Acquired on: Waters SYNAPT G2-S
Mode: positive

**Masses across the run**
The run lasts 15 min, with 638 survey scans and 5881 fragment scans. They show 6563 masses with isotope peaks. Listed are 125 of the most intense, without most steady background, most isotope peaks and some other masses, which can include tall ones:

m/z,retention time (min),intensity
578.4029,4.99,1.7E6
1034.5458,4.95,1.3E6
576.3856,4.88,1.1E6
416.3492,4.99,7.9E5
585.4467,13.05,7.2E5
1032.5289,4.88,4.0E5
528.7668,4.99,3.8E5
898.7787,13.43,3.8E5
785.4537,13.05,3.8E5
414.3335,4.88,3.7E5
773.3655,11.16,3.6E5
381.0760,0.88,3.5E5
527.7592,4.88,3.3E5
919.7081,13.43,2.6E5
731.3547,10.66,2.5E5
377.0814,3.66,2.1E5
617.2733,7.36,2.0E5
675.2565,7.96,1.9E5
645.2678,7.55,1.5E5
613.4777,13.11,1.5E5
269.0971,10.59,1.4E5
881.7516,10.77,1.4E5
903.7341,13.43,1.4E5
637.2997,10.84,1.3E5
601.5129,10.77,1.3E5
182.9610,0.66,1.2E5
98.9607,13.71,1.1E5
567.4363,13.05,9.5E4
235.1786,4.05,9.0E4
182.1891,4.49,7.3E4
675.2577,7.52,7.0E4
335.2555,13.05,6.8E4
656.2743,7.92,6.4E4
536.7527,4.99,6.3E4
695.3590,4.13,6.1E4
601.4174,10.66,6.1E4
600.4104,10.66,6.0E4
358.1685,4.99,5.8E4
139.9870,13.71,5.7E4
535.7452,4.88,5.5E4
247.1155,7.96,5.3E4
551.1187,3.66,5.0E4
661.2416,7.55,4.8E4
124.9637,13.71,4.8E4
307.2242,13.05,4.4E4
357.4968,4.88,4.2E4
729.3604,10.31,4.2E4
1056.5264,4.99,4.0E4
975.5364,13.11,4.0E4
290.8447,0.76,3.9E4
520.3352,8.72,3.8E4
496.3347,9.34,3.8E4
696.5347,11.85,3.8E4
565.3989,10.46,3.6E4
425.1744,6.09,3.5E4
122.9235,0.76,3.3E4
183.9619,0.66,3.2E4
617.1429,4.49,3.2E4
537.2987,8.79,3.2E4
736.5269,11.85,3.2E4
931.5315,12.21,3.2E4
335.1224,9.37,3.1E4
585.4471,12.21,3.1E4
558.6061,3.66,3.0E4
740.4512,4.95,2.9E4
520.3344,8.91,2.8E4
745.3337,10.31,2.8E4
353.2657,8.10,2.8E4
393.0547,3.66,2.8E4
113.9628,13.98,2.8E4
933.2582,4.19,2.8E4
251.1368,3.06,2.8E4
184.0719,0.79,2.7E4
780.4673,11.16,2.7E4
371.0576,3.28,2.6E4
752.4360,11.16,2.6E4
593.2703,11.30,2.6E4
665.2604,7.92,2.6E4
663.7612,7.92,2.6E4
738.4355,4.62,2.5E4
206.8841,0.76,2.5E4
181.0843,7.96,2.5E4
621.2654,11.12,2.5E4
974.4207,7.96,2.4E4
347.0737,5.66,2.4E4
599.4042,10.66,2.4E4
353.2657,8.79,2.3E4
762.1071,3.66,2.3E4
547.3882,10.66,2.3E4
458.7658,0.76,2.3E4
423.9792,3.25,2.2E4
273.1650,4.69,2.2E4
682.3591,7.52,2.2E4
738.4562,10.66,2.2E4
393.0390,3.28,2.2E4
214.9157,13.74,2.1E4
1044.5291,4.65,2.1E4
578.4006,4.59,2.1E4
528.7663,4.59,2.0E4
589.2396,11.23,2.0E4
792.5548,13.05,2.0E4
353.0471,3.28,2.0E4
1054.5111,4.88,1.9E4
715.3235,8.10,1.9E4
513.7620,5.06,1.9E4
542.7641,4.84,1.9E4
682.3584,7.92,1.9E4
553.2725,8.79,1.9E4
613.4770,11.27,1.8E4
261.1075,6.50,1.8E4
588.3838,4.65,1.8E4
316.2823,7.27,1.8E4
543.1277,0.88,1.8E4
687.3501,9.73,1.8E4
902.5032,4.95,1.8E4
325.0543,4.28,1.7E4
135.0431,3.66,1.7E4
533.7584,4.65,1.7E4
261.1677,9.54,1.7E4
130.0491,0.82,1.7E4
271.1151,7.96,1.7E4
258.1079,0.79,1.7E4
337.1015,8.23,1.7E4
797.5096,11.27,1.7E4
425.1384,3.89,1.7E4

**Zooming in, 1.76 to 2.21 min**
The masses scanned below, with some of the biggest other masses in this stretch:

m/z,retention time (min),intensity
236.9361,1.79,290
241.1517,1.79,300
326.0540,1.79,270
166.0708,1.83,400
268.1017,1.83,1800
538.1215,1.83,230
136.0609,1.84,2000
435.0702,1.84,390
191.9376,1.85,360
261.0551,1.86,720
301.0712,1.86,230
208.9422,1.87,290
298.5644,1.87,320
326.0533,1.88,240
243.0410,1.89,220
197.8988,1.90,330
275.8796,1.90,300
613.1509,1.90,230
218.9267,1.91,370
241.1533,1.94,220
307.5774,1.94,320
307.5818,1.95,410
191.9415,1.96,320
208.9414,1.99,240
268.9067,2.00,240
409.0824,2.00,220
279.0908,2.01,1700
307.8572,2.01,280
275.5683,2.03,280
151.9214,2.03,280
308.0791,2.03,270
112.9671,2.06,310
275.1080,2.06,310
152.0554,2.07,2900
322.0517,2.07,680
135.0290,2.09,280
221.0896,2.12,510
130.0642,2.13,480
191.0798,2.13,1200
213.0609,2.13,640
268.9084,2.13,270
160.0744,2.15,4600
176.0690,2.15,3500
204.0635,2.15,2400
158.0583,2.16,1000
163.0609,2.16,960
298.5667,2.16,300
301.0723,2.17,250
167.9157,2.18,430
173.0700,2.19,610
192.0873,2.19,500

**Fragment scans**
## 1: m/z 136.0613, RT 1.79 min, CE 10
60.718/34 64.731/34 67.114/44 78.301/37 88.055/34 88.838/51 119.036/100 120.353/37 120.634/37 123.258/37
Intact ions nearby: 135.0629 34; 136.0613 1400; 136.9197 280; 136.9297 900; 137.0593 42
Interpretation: The ion is C5H6N5+. Possibly formed in the source. Much of the strong signal is not assigned to this ion.

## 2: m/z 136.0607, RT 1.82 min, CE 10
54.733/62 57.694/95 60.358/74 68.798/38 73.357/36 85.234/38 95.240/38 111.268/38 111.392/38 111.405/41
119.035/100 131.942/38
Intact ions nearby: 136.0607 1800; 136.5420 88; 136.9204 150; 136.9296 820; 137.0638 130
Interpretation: The ion is C5H6N5+. Possibly formed in the source. Much of the strong signal is not assigned to this ion.

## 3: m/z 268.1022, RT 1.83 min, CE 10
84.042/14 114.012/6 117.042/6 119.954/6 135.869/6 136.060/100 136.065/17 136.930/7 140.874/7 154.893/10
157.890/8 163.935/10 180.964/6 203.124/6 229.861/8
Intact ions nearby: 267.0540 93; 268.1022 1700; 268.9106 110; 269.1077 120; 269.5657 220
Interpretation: Ion C10H14N5O4+, likely [M+H]+ of C10H13N5O4; structure open. Confidence 0.75. Likely class: Purine nucleosides. A better scan would help confirm this.
Ranked candidates for C10H13N5O4 [M+H]+: Adenosine, Nc1ncnc2c1ncn2C1OC(CO)C(O)C1O, p=15%; 2-(hydroxymethyl)-5-(2-imino-1H-purin-9-yl)oxolane-3,4-diol, N=c1nc2c(c[nH]1)ncn2C1OC(CO)C(O)C1O, p=3%; 2-(6-aminopurin-9-yl)oxane-3,4,5-triol, Nc1ncnc2c1ncn2C1OCC(O)C(O)C1O, p=3%; something else, p=79%

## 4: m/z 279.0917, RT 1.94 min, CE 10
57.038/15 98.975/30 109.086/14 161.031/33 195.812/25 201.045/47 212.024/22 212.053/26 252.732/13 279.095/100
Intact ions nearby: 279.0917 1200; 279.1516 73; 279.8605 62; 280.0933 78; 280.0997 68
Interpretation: Ion formula probably C18H16OP+. A better scan would help confirm this. Much of the strong signal is not assigned to this ion.

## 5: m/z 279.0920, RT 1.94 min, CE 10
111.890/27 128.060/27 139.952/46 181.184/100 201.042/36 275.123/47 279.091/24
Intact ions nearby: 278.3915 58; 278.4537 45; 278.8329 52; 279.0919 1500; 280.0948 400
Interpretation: Ion formula probably C18H16OP+. Much of the strong signal is not assigned to this ion.

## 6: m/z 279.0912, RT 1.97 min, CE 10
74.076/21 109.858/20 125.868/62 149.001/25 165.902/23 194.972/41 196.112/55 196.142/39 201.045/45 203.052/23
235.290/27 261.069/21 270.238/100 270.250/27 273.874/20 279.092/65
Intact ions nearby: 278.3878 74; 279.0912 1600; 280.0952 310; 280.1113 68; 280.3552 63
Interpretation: Ion formula probably C18H16OP+. A better scan would help confirm this. Much of the strong signal is not assigned to this ion.

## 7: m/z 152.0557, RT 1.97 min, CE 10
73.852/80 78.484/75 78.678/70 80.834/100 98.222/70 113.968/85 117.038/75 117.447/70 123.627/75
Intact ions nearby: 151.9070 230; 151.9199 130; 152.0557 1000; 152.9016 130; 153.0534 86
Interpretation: The ion is C5H6N5O+. A better scan would help confirm this. Much of the strong signal is not assigned to this ion.

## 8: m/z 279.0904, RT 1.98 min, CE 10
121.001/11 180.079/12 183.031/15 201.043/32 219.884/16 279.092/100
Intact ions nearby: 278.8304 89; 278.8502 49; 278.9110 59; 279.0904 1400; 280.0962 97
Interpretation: Ion formula probably C18H16OP+. A better scan would help confirm this.

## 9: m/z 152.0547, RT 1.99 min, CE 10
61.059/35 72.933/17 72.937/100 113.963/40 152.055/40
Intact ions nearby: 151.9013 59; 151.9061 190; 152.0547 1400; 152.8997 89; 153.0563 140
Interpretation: Ion formula probably C5H6N5O+. A better scan would help confirm this. Much of the strong signal is not assigned to this ion.

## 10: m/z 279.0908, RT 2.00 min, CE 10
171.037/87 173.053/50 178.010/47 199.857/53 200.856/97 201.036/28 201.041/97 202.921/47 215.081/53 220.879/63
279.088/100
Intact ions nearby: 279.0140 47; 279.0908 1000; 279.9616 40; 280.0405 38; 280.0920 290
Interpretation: Ion formula probably C18H16OP+.

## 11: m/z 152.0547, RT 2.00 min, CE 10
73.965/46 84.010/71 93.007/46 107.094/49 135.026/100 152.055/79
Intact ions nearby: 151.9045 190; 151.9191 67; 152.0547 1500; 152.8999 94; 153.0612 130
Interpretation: The ion is C5H6N5O+. A better scan would help confirm this. Much of the strong signal is not assigned to this ion.

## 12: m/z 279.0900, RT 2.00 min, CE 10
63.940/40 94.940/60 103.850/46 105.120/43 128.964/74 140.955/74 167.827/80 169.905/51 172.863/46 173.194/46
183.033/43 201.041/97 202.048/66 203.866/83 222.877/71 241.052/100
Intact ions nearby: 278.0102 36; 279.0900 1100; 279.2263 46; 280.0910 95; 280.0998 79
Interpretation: Ion formula probably C18H16OP+. A better scan would help confirm this. Much of the strong signal is not assigned to this ion.

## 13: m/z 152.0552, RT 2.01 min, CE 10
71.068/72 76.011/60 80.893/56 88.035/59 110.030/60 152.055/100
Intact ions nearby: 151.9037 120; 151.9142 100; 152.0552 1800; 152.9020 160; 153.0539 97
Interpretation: The ion is C5H6N5O+. A better scan would help confirm this. Much of the strong signal is not assigned to this ion.

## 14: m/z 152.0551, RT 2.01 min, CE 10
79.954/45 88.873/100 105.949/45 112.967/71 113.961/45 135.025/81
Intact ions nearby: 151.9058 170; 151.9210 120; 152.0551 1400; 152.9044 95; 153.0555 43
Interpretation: Ion formula probably C5H6N5O+. A better scan would help confirm this. Much of the strong signal is not assigned to this ion.

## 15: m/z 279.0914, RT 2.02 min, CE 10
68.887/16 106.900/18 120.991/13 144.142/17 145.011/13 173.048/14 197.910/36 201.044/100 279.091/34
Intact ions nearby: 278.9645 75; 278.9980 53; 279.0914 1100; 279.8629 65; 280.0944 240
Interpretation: The ion is C18H16OP+. A better scan would help confirm this. Much of the strong signal is not assigned to this ion.

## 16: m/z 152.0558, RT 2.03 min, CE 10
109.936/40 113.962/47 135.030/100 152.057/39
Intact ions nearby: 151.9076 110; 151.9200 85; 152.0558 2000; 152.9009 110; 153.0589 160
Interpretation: The ion is C5H6N5O+. Confidence 1.00.
Assigned peaks: m/z 152.057 C5H6N5O+ (precursor); m/z 135.030 C5H3N4O+ loss of NH3

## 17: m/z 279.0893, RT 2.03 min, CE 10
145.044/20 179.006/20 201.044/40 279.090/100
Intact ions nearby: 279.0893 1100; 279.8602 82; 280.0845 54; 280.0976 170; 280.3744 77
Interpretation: The ion is C18H16OP+. A better scan would help confirm this.

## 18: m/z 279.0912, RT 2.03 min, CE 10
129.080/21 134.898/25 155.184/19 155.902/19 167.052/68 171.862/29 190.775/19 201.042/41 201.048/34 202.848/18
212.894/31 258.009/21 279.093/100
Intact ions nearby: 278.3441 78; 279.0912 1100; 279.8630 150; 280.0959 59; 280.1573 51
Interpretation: The ion is C18H16OP+. A better scan would help confirm this. Much of the strong signal is not assigned to this ion.

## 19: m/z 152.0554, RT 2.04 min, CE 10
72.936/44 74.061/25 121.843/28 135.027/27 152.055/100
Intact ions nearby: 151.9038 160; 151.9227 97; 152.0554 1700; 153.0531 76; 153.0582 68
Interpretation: Ion formula probably C5H6N5O+. A better scan would help confirm this.

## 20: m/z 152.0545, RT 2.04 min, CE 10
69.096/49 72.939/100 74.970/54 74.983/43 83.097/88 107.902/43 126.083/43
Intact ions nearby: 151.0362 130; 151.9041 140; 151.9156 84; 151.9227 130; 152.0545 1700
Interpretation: Ion formula probably C4H10NO5+. Much of the strong signal is not assigned to this ion.

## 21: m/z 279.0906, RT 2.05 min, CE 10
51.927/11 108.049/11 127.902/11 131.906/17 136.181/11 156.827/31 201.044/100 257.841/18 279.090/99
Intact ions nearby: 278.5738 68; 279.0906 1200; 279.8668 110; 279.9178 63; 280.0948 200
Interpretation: The ion is C18H16OP+. A better scan would help confirm this. Much of the strong signal is not assigned to this ion.

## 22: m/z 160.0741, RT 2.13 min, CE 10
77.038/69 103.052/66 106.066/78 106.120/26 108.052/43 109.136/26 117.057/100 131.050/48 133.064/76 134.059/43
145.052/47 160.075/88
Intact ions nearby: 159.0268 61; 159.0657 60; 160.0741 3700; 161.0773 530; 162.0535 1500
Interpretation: The ion is C10H10NO+. Confidence 0.98.
Assigned peaks: m/z 160.075 C10H10NO+ (precursor); m/z 145.052 C9H7NO+•; m/z 134.059 C8H8NO+ loss of C2H2; m/z 133.064 C9H9O+ loss of HCN; m/z 131.050 C9H7O+ loss of CH3N; m/z 117.057 C8H7N+•; m/z 77.038 C6H5+ loss of C4H5NO

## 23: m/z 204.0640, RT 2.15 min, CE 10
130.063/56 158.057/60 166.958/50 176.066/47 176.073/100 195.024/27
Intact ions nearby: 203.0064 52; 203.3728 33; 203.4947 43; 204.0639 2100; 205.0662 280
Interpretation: The ion is C11H10NO3+.

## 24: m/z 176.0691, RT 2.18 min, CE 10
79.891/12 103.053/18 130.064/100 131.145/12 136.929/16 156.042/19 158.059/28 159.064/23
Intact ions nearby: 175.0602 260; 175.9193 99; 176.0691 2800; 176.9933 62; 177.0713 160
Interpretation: Ion C10H10NO2+, likely [M+H]+ of C10H9NO2; structure open. Confidence 0.95.
Assigned peaks: m/z 158.059 C10H8NO+ loss of H2O; m/z 130.064 C9H8N+ loss of CH2O2; m/z 103.053 C8H7+ loss of C2H3NO2

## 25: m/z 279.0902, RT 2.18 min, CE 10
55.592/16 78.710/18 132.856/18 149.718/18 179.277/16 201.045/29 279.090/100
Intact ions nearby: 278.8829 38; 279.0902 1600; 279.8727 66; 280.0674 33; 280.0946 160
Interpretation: The ion is C18H16OP+. A better scan would help confirm this.

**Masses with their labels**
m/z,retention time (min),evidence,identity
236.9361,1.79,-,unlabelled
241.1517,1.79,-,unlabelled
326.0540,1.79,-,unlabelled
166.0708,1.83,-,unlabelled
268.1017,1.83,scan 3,probably C10H13N5O4 [M+H]+
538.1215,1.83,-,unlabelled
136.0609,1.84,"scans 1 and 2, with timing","C5H6N5+, probably an in-source fragment of the molecule that gives 268.1017 (C10H13N5O4)"
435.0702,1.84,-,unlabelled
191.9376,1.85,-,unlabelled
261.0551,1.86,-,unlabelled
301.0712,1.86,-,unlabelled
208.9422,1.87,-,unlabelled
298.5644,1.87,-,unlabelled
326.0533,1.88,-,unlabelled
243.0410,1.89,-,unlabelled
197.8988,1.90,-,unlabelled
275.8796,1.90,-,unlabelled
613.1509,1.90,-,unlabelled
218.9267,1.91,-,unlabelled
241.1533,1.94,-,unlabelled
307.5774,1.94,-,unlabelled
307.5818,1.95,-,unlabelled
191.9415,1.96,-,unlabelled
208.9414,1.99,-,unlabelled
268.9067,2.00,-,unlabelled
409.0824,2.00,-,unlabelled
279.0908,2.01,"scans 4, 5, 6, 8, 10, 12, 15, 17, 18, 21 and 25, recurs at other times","tentatively C18H16OP+ (the spectrum may be mixed) (perhaps background, or a peak's tail)"
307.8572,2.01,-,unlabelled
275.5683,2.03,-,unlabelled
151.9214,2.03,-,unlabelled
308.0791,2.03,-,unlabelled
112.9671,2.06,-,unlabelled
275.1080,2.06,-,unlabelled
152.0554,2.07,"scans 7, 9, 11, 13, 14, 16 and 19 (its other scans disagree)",probably C5H6N5O+ (the spectrum may be mixed)
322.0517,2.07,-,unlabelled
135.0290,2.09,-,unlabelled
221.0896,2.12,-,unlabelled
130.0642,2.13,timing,probably an in-source fragment of the molecule that gives 176.0690 (C10H9NO2)
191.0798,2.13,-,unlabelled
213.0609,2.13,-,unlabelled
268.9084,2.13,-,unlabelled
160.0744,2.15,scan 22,C10H10NO+
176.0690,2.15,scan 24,probably C10H9NO2 [M+H]+
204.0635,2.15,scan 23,probably C11H10NO3+
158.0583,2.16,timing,probably [M+H-H2O]+ of the molecule that gives 176.0690 (C10H9NO2)
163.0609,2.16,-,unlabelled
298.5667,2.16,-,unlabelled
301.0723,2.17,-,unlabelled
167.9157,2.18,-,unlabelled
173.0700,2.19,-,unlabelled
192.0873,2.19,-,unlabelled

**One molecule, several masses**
- At 1.83 min, 2 masses probably come from one molecule, C10H13N5O4: 268.1017 [M+H]+ and 136.0609 fragment.
- At 2.15 min, 3 masses probably come from one molecule, C10H9NO2: 176.0690 [M+H]+, 158.0583 [M+H-H2O]+ and 130.0642 fragment.